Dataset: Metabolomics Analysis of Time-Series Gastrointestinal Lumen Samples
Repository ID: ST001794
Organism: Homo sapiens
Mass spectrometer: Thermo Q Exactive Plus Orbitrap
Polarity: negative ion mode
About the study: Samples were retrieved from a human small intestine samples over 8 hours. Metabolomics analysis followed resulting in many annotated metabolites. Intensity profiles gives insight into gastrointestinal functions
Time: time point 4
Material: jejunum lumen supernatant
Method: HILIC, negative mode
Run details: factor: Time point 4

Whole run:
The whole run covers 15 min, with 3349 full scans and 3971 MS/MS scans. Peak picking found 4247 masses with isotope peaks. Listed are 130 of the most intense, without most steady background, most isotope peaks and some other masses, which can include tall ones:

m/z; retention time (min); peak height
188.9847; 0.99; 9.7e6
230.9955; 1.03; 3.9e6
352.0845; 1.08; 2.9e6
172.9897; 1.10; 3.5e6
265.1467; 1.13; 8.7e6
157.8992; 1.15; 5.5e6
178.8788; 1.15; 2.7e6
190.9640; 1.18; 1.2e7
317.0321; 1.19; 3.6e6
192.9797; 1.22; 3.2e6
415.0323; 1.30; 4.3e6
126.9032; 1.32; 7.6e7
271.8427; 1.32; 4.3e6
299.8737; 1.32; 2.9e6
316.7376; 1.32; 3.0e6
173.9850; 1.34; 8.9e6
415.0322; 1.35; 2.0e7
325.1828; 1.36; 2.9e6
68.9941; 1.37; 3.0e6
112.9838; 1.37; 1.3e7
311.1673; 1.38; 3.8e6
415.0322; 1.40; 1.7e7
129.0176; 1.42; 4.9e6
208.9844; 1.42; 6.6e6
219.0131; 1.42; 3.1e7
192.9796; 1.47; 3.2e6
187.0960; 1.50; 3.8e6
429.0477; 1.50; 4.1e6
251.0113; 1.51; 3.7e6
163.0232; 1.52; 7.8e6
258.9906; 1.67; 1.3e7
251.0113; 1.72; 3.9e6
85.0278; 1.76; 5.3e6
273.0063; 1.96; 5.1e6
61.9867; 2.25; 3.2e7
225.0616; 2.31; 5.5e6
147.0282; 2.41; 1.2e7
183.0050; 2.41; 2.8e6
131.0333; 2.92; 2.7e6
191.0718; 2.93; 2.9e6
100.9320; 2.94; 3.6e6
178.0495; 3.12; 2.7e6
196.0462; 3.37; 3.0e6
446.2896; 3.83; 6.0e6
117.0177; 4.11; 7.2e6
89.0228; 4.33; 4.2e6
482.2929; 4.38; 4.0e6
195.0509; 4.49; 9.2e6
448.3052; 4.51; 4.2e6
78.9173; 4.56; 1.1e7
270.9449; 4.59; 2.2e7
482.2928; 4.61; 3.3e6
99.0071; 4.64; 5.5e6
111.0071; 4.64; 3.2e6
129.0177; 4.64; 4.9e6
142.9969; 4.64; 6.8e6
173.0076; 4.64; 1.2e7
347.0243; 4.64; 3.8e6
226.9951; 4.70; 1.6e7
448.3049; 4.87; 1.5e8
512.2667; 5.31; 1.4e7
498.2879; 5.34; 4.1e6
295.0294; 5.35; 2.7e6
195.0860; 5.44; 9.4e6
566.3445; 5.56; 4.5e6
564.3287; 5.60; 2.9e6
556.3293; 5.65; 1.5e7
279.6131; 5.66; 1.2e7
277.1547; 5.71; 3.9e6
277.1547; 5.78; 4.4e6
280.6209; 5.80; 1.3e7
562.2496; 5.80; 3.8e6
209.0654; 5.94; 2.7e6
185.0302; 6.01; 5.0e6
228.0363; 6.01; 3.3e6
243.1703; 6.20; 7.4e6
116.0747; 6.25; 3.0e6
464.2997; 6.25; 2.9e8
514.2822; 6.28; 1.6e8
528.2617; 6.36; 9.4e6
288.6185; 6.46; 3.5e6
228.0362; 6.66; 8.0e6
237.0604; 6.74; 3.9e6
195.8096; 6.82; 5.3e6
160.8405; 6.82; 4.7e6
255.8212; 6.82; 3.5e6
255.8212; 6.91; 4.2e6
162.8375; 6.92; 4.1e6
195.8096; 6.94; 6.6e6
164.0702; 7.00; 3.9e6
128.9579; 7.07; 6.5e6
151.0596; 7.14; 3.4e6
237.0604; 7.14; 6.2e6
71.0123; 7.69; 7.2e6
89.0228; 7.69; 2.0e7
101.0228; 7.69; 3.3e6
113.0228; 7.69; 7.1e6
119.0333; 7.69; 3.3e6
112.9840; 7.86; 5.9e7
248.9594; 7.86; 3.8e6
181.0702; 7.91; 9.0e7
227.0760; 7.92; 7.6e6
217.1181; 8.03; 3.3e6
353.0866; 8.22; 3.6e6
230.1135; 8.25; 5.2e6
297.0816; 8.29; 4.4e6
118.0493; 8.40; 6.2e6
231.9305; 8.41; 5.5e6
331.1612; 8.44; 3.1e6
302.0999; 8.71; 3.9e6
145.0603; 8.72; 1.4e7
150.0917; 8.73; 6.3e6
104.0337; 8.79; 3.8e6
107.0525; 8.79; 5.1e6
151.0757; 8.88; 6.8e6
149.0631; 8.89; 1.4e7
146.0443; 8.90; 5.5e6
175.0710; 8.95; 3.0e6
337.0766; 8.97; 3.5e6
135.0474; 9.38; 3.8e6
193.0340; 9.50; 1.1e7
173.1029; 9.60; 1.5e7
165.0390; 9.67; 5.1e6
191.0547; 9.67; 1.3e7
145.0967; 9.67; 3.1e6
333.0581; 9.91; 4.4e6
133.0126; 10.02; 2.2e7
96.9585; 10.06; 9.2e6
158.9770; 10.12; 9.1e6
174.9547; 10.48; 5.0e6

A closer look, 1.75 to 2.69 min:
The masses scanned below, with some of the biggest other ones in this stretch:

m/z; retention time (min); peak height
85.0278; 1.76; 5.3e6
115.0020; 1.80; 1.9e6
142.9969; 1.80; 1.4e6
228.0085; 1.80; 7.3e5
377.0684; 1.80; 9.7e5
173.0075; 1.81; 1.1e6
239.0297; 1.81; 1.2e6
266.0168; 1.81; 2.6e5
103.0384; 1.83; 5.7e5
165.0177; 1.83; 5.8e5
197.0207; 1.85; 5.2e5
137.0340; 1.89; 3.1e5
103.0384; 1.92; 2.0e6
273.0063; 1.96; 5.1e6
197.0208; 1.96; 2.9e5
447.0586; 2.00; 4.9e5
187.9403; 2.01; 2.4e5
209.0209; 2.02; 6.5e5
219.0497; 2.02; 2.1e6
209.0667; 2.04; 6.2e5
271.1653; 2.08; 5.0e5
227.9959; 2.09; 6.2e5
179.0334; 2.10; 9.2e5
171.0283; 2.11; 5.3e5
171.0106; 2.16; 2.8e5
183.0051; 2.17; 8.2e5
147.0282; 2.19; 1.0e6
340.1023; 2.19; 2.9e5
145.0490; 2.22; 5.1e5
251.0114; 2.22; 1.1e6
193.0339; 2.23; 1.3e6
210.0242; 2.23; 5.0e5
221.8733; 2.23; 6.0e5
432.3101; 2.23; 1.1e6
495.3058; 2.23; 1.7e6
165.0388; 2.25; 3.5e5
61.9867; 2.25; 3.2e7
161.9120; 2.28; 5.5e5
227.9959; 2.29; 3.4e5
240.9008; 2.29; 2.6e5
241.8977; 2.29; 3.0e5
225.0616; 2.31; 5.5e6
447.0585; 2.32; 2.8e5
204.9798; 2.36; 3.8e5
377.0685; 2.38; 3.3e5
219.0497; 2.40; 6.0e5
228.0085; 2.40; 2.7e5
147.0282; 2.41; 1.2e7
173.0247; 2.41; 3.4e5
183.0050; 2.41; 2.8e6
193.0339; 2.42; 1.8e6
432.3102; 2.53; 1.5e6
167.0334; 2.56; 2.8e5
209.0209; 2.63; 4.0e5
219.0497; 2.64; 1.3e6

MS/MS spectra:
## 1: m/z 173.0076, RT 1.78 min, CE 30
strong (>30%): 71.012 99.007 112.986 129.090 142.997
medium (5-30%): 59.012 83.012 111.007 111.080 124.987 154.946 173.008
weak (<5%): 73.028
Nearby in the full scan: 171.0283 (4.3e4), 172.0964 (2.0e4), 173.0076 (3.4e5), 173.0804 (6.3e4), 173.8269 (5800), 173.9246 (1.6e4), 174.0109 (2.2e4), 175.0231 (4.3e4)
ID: [M-H]- of C6H6O6. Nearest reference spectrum Dehydroascorbic acid, O=C1OC(C(O)CO)C(=O)C1=O; the fit is partial, so an isomer is as likely.

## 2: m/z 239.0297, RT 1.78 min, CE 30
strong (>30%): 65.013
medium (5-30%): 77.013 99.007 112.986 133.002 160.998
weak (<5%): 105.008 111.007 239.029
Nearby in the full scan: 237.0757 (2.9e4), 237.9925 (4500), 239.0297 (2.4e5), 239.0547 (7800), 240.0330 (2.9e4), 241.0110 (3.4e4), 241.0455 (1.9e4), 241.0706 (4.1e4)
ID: Likely formula C9H8N2O6 ([M-H]-, ion C9H7N2O6-).

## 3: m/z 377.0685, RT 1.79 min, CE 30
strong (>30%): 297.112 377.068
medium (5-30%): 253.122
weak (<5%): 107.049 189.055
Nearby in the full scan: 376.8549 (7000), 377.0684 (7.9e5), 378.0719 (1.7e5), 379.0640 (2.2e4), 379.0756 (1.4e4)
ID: Likely formula C18H18O7S ([M-H]-, ion C18H17O7S-).
Ranked candidates for C18H18O7S [M-H]-: Enterolactone 3''-sulfate, O=C1OCC(Cc2cccc(OS(=O)(=O)O)c2)C1Cc1cccc(O)c1, p=0.27; Enterolactone 3'-sulfate, O=C1OCC(Cc2cccc(O)c2)C1Cc1cccc(OS(=O)(=O)O)c1, p=0.27; not listed, p=0.46

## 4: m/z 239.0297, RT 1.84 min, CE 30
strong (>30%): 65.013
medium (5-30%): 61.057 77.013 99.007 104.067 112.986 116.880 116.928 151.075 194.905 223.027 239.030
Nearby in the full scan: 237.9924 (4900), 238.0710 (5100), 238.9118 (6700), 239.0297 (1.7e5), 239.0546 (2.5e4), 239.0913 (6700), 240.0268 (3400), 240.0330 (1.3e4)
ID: Best ion formula, uncertain: C9H7N2O6-. A better scan would help confirm this.

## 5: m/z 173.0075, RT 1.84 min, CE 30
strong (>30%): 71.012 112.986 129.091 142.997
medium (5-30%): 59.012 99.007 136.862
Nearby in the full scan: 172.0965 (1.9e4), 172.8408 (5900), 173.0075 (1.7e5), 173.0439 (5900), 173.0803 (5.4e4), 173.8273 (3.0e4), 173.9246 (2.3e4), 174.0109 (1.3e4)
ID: Mass differences fit CH2O to 142.997, C2H4O2 to 112.986, C2H2O3 to 99.007. The ion is C6H5O6-.

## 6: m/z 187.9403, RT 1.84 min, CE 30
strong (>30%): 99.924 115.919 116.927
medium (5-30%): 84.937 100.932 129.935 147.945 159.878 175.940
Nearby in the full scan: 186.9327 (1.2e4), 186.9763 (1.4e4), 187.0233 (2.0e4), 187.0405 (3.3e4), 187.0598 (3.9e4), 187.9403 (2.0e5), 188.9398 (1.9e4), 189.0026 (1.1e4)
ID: Reads as inorganic or metal-containing ion.

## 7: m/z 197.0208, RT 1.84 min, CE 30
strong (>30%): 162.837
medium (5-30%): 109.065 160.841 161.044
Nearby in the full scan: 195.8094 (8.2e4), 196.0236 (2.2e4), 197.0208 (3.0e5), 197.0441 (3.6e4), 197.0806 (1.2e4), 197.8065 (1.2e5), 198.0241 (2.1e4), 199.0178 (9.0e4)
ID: Reads as inorganic or metal-containing ion.

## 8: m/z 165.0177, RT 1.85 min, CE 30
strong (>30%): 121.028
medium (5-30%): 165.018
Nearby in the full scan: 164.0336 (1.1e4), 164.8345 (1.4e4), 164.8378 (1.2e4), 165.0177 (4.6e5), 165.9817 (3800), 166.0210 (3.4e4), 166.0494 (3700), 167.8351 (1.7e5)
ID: Likely formula C8H6O4 ([M-H]-, ion C8H5O4-).
Ranked candidates for C8H6O4 [M-H]-: Piperonylic Acid, O=C(O)c1ccc2c(c1)OCO2, p=0.14; Terephthalic acid, O=C(O)c1ccc(C(=O)O)cc1, p=0.08; not listed, p=0.78

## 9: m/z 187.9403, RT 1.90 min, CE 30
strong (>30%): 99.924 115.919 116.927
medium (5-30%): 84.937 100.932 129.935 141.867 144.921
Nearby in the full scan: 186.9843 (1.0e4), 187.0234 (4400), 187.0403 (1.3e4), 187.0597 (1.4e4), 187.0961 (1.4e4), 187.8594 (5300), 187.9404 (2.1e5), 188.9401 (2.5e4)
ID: Reads as inorganic or metal-containing ion.

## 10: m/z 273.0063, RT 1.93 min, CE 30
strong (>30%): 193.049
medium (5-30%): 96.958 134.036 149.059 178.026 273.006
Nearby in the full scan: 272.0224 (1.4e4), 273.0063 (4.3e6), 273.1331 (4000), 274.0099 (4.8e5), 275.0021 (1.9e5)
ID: Likely formula C10H10O7S ([M-H]-, ion C10H9O7S-). Likely class: Cinnamic acids and derivatives.
Ranked candidates for C10H10O7S [M-H]-: ferulic acid 4-sulfate, COc1cc(C=CC(=O)O)ccc1OS(=O)(=O)O, p=0.48; Isoferulic acid 3-sulfate, COc1ccc(C=CC(=O)O)cc1OS(=O)(=O)O, p=0.09; not listed, p=0.43

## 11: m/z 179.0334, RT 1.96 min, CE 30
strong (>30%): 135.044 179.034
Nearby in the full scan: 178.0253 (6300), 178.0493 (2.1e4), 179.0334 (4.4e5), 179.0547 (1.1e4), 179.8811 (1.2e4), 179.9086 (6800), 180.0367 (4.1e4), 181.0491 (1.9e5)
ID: Mass differences fit CO2 to 135.044. Likely formula C9H8O4 ([M-H]-, ion C9H7O4-). A better scan would help confirm this.
Ranked candidates for C9H8O4 [M-H]-: Caffeic acid, O=C(O)C=Cc1ccc(O)c(O)c1, p=0.28; 2,3-Dihydroxycinnamic acid, O=C(O)C=Cc1cccc(O)c1O, p=0.04; COC(=O)c1ccc(C(=O)O)cc1, p=0.03; not listed, p=0.65

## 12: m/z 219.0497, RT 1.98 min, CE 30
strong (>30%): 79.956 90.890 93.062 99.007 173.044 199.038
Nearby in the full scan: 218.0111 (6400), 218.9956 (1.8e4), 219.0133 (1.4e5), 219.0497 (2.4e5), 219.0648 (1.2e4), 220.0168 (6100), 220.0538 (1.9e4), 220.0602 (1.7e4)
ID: Mass differences fit CH2O2 to 173.044. Best ion formula, uncertain: C8H11O7-. Much of the strong signal is not assigned to this ion.

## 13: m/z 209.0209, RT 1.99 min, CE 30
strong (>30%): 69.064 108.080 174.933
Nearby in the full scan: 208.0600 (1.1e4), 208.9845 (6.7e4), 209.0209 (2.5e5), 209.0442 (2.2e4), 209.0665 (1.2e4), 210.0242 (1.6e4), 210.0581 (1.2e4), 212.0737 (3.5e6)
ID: The ion is C7H10ClO5-. This ion alone may not settle the call.

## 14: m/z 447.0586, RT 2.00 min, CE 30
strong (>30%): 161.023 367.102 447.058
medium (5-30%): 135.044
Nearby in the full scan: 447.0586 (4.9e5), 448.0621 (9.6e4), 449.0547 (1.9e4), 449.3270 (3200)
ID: Likely formula C17H20O12S ([M-H]-, ion C17H19O12S-).

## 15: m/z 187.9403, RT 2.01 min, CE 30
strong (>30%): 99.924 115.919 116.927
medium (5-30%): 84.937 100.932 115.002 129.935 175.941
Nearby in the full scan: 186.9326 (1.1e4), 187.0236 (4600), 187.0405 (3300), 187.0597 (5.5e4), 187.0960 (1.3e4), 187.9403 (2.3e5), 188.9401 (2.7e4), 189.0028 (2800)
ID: Reads as inorganic or metal-containing ion.

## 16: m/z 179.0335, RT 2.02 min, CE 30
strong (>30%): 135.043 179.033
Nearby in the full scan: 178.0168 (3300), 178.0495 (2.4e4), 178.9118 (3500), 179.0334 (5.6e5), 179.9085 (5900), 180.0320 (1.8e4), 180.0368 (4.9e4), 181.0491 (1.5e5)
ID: Mass differences fit CO2 to 135.043. Likely formula C9H8O4 ([M-H]-, ion C9H7O4-). A better scan would help confirm this.
Ranked candidates for C9H8O4 [M-H]-: Caffeic acid, O=C(O)C=Cc1ccc(O)c(O)c1, p=0.28; 2,3-Dihydroxycinnamic acid, O=C(O)C=Cc1cccc(O)c1O, p=0.04; COC(=O)c1ccc(C(=O)O)cc1, p=0.03; not listed, p=0.65

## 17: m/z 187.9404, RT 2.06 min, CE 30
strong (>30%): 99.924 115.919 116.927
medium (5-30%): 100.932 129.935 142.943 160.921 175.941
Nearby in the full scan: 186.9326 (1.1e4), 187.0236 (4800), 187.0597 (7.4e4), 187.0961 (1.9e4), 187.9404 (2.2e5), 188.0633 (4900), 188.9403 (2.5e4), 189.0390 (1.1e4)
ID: Reads as inorganic or metal-containing ion.

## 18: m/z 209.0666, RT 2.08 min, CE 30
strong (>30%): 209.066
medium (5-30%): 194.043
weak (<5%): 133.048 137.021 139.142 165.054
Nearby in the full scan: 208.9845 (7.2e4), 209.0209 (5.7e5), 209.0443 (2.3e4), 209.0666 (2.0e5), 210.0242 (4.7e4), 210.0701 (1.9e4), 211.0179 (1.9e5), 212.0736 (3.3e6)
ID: Likely formula C8H10N4O3 ([M-H]-, ion C8H9N4O3-). The spectrum may be mixed.
Ranked candidates for C8H10N4O3 [M-H]-: 1,3,7-trimethyluric acid, Cn1c(=O)c2c(nc(O)n2C)n(C)c1=O, p=0.21; 1,3,9-trimethyluric acid, Cn1c(=O)c2[nH]c(=O)n(C)c2n(C)c1=O, p=0.03; not listed, p=0.76

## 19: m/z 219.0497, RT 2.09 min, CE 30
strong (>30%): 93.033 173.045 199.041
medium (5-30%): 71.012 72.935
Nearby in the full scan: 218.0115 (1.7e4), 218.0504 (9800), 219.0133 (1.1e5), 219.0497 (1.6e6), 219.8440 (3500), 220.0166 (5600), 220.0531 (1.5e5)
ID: Mass differences fit CH2O2 to 173.045. Best ion formula, uncertain: C8H11O7-.

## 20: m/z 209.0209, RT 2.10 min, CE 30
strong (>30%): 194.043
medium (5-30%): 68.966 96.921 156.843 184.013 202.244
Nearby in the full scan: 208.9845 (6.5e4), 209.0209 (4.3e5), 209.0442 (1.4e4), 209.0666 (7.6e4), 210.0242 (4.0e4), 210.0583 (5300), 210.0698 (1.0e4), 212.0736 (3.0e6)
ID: Best ion formula, uncertain: C7H10ClO5-. This ion alone may not settle the call.

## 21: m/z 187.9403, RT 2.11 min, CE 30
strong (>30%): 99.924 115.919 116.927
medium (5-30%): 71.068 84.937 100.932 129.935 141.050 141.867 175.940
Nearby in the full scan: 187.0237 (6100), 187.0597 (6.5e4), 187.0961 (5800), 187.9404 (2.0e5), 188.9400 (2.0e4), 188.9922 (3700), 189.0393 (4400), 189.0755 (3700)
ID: Reads as inorganic or metal-containing ion.

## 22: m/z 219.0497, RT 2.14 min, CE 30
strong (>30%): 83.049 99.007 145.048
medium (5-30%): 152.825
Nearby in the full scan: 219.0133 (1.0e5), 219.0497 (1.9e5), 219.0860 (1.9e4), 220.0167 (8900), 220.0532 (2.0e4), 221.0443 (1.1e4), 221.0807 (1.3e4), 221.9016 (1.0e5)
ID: Mass differences fit C2H2O3 to 145.048. Best ion formula, uncertain: C8H11O7-.

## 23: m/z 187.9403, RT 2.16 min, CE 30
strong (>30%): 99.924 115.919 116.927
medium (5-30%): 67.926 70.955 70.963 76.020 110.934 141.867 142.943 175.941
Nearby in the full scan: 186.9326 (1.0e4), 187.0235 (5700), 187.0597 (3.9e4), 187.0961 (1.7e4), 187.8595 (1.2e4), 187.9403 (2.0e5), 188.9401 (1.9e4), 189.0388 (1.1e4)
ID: Reads as inorganic or metal-containing ion.

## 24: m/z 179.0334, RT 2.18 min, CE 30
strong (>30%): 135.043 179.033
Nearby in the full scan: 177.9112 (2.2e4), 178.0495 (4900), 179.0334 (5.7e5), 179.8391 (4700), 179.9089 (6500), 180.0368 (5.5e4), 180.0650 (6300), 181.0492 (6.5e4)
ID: Mass differences fit CO2 to 135.043. Likely formula C9H8O4 ([M-H]-, ion C9H7O4-). A better scan would help confirm this.
Ranked candidates for C9H8O4 [M-H]-: Caffeic acid, O=C(O)C=Cc1ccc(O)c(O)c1, p=0.28; COC(=O)c1ccc(C(=O)O)cc1, p=0.05; 2,3-Dihydroxycinnamic acid, O=C(O)C=Cc1cccc(O)c1O, p=0.05; not listed, p=0.62

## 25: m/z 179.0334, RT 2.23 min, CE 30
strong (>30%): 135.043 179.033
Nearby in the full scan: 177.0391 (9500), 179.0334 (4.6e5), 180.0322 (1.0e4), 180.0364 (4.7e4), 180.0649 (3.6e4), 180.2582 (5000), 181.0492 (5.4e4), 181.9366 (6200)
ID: Mass differences fit CO2 to 135.043. Likely formula C9H8O4 ([M-H]-, ion C9H7O4-).

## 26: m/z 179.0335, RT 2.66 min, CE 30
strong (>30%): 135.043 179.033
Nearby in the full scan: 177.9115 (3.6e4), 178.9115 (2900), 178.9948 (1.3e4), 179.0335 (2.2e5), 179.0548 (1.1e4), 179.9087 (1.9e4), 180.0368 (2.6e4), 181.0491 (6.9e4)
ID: Mass differences fit CO2 to 135.043. Likely formula C9H8O4 ([M-H]-, ion C9H7O4-). A better scan would help confirm this.
Ranked candidates for C9H8O4 [M-H]-: Caffeic acid, O=C(O)C=Cc1ccc(O)c(O)c1, p=0.31; COC(=O)c1ccc(C(=O)O)cc1, p=0.06; 2,3-Dihydroxycinnamic acid, O=C(O)C=Cc1cccc(O)c1O, p=0.06; not listed, p=0.57

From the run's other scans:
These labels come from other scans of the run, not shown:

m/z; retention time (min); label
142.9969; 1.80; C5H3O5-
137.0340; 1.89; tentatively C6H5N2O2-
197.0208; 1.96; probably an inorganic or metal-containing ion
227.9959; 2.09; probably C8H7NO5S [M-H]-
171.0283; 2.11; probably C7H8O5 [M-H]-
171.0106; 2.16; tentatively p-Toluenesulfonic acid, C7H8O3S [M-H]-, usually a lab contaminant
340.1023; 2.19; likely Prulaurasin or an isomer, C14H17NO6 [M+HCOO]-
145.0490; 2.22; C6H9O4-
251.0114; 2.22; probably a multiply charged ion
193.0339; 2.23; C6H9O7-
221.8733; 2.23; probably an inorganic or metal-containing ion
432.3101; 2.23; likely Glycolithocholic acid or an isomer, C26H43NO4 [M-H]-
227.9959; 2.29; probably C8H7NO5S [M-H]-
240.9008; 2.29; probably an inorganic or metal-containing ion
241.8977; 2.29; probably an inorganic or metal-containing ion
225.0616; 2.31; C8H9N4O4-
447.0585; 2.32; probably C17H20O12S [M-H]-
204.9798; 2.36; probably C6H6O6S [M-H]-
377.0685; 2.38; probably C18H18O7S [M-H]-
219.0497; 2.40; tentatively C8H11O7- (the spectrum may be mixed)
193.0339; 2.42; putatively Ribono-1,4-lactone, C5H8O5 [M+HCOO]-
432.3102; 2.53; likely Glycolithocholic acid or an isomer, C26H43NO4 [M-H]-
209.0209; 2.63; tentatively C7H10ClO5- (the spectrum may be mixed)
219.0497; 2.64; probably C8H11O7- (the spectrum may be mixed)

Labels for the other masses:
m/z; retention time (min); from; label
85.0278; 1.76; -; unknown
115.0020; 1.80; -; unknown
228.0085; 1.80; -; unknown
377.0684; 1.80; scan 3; probably C18H18O7S [M-H]-
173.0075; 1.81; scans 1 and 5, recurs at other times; tentatively Dehydroascorbic acid or an isomer, C6H6O6 [M-H]- (perhaps background, or a peak's tail)
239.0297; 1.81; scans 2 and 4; probably C9H8N2O6 [M-H]-
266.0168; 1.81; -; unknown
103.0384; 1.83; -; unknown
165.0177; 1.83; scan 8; probably C8H6O4 [M-H]-
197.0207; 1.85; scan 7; probably an inorganic or metal-containing ion
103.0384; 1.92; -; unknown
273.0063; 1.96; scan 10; probably C10H10O7S [M-H]-
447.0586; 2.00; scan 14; probably C17H20O12S [M-H]-
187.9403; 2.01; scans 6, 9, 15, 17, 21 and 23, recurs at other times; probably an inorganic or metal-containing ion (perhaps background, or a peak's tail)
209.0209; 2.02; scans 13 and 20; probably C7H10ClO5-
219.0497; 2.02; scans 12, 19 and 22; tentatively C8H11O7- (the spectrum may be mixed)
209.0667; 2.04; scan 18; probably C8H10N4O3 [M-H]- (the spectrum may be mixed)
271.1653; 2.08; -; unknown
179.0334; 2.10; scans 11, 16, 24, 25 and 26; probably C9H8O4 [M-H]-
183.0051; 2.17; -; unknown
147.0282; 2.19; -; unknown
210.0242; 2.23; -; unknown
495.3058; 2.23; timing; probably [M+NO3]- of the molecule that gives 432.3101 (likely Glycolithocholic acid or an isomer)
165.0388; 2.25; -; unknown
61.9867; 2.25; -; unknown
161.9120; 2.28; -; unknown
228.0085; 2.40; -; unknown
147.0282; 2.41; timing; probably [M-H]- of the molecule that gives 193.0339 (putatively Ribono-1,4-lactone)
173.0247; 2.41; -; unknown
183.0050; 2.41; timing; probably [M+Cl]- of the molecule that gives 193.0339 (putatively Ribono-1,4-lactone)
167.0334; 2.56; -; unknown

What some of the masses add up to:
- At 2.23 min, 2 masses probably come from one molecule, likely Glycolithocholic acid or an isomer (C26H43NO4): 432.3101 [M-H]- and 495.3058 [M+NO3]-.
- At 2.42 min, 3 masses probably come from one molecule, putatively Ribono-1,4-lactone (C5H8O5): 193.0339 [M+HCOO]-, 147.0282 [M-H]- and 183.0050 [M+Cl]-.